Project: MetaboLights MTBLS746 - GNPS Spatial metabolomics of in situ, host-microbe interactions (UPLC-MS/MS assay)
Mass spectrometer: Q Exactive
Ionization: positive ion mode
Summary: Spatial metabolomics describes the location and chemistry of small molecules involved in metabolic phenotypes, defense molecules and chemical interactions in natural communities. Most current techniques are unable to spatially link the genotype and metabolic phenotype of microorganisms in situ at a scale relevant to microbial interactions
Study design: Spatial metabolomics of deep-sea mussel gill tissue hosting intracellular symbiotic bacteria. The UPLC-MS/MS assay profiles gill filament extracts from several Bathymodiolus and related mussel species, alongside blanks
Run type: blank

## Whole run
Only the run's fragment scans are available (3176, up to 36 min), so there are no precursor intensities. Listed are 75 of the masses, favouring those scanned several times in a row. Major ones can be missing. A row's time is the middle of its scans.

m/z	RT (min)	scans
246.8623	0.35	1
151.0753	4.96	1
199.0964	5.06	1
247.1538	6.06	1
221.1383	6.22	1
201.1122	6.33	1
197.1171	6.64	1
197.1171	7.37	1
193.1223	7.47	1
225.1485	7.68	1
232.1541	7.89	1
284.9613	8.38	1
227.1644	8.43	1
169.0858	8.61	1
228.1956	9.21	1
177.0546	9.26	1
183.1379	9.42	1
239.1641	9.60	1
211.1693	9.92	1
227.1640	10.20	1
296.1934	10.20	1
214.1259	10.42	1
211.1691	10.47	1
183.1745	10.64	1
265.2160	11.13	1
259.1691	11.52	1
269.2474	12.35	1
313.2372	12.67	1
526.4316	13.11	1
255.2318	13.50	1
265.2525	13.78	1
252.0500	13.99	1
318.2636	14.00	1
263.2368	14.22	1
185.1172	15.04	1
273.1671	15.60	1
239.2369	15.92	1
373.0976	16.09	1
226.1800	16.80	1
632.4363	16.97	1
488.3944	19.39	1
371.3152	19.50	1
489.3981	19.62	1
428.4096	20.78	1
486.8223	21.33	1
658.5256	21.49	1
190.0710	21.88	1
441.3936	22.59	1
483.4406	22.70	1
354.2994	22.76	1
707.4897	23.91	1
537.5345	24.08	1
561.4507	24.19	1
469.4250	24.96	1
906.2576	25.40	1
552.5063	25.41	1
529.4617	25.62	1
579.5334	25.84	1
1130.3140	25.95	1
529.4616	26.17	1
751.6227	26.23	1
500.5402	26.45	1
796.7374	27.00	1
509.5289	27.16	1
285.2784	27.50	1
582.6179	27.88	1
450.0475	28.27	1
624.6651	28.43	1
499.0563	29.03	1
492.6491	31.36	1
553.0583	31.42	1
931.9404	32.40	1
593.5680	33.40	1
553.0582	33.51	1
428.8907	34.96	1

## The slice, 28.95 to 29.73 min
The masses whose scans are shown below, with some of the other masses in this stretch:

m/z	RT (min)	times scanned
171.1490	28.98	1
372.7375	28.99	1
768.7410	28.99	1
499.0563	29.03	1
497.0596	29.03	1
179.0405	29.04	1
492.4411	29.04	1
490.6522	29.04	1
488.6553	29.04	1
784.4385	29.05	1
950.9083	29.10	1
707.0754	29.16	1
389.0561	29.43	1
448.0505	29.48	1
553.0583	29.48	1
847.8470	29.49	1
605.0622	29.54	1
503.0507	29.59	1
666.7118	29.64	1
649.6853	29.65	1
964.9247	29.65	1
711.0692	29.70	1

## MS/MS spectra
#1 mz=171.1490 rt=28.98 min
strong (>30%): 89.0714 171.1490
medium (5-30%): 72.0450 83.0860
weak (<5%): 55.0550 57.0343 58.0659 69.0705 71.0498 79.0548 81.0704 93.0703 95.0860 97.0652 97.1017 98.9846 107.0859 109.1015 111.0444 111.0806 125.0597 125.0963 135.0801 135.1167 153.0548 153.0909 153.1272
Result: [M+H]+ of C9H18N2O; a weak lead is 3-Cyclohexyl-1,1-dimethylurea, CN(C)C(=O)NC1CCCCC1 or something close to it.
Structure candidates for C9H18N2O [M+H]+, most likely first:
- 3-Cyclohexyl-1,1-dimethylurea, CN(C)C(=O)NC1CCCCC1 0.31
- not listed 0.69
Peak formulas, by exact mass:
- 55.0550 = C4H7+
- 58.0659 = C3H8N+
- 69.0705 = C5H9+
- 72.0450 = C3H6NO+ (loss of C6H13N)
- 83.0860 = C6H11+ (loss of C3H8N2O)
- 89.0714 = C3H9N2O+ (loss of C6H10)
- 95.0860 = C7H11+ (loss of C2H8N2O)
- 97.1017 = C7H13+ (loss of C2H6N2O)
- 107.0859 = C8H11+
- 125.0963 = C8H13O+ (loss of CH6N2)
- 171.1490 = C9H19N2O+ (precursor)

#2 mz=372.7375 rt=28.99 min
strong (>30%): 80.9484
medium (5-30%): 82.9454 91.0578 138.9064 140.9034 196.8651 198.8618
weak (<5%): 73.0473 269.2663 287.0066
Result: Reads as inorganic or metal-containing ion.

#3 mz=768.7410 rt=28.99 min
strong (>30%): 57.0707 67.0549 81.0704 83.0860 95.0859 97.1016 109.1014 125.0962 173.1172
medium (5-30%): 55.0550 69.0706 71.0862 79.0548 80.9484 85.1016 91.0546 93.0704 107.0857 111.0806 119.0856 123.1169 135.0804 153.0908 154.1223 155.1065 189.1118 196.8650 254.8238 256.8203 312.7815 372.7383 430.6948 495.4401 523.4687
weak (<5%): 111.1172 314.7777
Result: By mass alone: 125.0962 C8H13O+, 123.1169 C9H15+, 119.0856 C9H11+, 111.0806 C7H11O+, 109.1014 C8H13+, 107.0857 C8H11+, 97.1016 C7H13+, 95.0859 C7H11+, 93.0704 C7H9+, 91.0546 C7H7+, 85.1016 C6H13+, 83.0860 C6H11+, 81.0704 C6H9+, 79.0548 C6H7+, 71.0862 C5H11+, 69.0706 C5H9+, 67.0549 C5H7+, 57.0707 C4H9+, 55.0550 C4H7+. No confident formula. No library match.

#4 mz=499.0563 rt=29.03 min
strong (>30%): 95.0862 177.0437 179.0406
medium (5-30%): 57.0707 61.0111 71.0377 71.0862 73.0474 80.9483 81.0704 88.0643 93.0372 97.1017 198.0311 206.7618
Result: By mass alone: 97.1017 C7H13+, 95.0862 C7H11+, 81.0704 C6H9+, 71.0862 C5H11+, 57.0707 C4H9+. No confident formula. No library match.

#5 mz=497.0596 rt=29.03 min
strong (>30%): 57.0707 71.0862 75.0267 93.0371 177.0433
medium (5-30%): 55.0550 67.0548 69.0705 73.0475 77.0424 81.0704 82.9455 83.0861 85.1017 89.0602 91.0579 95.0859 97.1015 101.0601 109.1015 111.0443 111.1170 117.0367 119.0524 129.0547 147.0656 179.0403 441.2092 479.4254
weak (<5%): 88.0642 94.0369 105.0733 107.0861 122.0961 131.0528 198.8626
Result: By mass alone: 129.0547 C6H9O3+, 111.1170 C8H15+, 111.0443 C6H7O2+, 109.1015 C8H13+, 101.0601 C5H9O2+, 97.1015 C7H13+, 95.0859 C7H11+, 89.0602 C4H9O2+, 85.1017 C6H13+, 83.0861 C6H11+, 81.0704 C6H9+, 71.0862 C5H11+, 69.0705 C5H9+, 67.0548 C5H7+, 57.0707 C4H9+, 55.0550 C4H7+. No confident formula. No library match.

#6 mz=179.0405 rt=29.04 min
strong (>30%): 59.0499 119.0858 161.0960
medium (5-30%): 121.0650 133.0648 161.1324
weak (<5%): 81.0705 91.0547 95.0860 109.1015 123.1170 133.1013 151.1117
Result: No confident formula. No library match.

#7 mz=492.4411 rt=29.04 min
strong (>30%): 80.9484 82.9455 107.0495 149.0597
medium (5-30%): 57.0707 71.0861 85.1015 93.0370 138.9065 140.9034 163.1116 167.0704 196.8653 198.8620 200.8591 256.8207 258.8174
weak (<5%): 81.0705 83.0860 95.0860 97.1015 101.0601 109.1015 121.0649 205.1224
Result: Ion C31H58NO3+, likely [M+NH4]+ of C31H54O3; structure open. Much of the strong signal is not assigned to this ion.

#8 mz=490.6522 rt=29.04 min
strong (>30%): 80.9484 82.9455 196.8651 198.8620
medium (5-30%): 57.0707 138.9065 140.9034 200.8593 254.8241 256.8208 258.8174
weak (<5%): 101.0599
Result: Reads as inorganic or metal-containing ion.

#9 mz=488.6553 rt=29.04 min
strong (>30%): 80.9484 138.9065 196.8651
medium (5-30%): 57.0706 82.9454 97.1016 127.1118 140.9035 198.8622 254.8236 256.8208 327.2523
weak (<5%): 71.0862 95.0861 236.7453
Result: Reads as inorganic or metal-containing ion.

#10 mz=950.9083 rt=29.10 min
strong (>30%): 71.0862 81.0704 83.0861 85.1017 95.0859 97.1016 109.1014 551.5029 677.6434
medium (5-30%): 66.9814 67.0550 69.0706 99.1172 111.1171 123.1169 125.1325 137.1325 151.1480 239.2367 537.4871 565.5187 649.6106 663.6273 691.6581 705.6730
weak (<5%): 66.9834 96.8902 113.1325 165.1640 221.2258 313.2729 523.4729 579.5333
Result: [M+NH4]+ of TG 57:0, C60H116O6 (rule-based lipid annotation).
Peak formulas, by exact mass:
- 67.0550 = C5H7+
- 69.0706 = C5H9+
- 71.0862 = C5H11+
- 81.0704 = C6H9+
- 83.0861 = C6H11+
- 85.1017 = C6H13+
- 95.0859 = C7H11+
- 97.1016 = C7H13+
- 99.1172 = C7H15+
- 109.1014 = C8H13+
- 111.1171 = C8H15+
- 123.1169 = C9H15+
- 125.1325 = C9H17+
- 137.1325 = C10H17+
- 151.1480 = C11H19+
- 239.2367 = C16H31O+
- 523.4729 = C33H63O4+
- 537.4871 = C34H65O4+
- 551.5029 = C35H67O4+
- 565.5187 = C36H69O4+
- 677.6434 = C44H85O4+

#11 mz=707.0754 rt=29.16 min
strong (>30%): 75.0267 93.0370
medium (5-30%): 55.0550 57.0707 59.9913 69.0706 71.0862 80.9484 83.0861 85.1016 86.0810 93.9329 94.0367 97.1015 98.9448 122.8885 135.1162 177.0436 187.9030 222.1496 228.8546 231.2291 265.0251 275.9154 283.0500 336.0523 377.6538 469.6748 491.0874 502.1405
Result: By mass alone: 97.1015 C7H13+, 85.1016 C6H13+, 83.0861 C6H11+, 71.0862 C5H11+, 69.0706 C5H9+, 57.0707 C4H9+, 55.0550 C4H7+. No confident formula. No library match.

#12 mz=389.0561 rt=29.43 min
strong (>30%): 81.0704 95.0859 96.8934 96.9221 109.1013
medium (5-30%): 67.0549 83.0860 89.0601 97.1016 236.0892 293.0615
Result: By mass alone: 109.1013 C8H13+, 97.1016 C7H13+, 95.0859 C7H11+, 89.0601 C4H9O2+, 83.0860 C6H11+, 81.0704 C6H9+, 67.0549 C5H7+. Commonly read as 89.0601 (polyethylene glycol unit), though other structures fit. No confident formula. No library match.

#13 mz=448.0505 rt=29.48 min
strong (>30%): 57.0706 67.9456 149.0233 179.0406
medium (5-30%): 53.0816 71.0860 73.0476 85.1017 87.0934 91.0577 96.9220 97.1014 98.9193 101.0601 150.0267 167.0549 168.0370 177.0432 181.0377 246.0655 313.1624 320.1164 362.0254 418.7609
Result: By mass alone: 101.0601 C5H9O2+, 97.1014 C7H13+, 85.1017 C6H13+, 71.0860 C5H11+, 57.0706 C4H9+. No confident formula. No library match.

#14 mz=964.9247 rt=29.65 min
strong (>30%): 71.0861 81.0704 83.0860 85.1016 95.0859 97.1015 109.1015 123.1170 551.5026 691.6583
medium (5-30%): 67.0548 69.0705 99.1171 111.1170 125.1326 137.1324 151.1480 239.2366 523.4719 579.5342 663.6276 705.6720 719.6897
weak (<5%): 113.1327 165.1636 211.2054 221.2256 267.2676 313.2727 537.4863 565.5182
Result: [M+NH4]+ of TG 58:0, C61H118O6 (rule-based lipid annotation).
Peak formulas, by exact mass:
- 67.0548 = C5H7+
- 69.0705 = C5H9+
- 71.0861 = C5H11+
- 81.0704 = C6H9+
- 83.0860 = C6H11+
- 85.1016 = C6H13+
- 95.0859 = C7H11+
- 97.1015 = C7H13+
- 99.1171 = C7H15+
- 109.1015 = C8H13+
- 111.1170 = C8H15+
- 123.1170 = C9H15+
- 125.1326 = C9H17+
- 137.1324 = C10H17+
- 151.1480 = C11H19+
- 239.2366 = C16H31O+
- 551.5026 = C35H67O4+
- 579.5342 = C37H71O4+
- 663.6276 = C43H83O4+

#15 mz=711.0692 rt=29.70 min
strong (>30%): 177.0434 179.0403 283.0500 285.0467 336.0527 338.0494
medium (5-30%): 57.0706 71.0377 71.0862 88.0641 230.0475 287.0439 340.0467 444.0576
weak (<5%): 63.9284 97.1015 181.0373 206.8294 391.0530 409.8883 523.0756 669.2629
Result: By mass alone: 71.0862 C5H11+, 57.0706 C4H9+. No confident formula. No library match.

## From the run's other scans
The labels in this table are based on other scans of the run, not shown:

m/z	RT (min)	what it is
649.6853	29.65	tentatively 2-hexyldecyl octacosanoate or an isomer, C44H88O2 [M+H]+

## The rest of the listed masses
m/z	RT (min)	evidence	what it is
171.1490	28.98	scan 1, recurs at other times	tentatively 3-Cyclohexyl-1,1-dimethylurea or an isomer, C9H18N2O [M+H]+ (perhaps background, or a peak's tail)
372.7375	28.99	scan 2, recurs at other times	probably an inorganic or metal-containing ion (perhaps background, or a peak's tail)
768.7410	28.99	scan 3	unlabelled
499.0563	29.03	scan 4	unlabelled
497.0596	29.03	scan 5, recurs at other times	unlabelled (perhaps background, or a peak's tail)
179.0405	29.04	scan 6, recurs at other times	unlabelled (perhaps background, or a peak's tail)
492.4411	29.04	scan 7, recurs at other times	probably C31H54O3 [M+NH4]+ (the spectrum may be mixed) (perhaps background, or a peak's tail)
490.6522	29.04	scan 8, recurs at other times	probably an inorganic or metal-containing ion (perhaps background, or a peak's tail)
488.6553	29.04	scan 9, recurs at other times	probably an inorganic or metal-containing ion (perhaps background, or a peak's tail)
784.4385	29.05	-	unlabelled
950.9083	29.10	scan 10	TG 57:0, C60H116O6 [M+NH4]+
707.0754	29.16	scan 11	unlabelled
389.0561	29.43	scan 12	unlabelled
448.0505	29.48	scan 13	unlabelled
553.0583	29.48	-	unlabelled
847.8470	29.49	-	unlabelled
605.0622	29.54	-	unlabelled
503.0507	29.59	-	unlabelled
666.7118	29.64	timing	probably [M+NH4]+ of the molecule that gives 649.6853 (tentatively 2-hexyldecyl octacosanoate or an isomer)
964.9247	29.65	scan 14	TG 58:0, C61H118O6 [M+NH4]+
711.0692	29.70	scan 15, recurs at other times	unlabelled (perhaps background, or a peak's tail)

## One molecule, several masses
- At 29.65 min, 2 masses probably come from one molecule, tentatively 2-hexyldecyl octacosanoate or an isomer (C44H88O2): 649.6853 [M+H]+ and 666.7118 [M+NH4]+.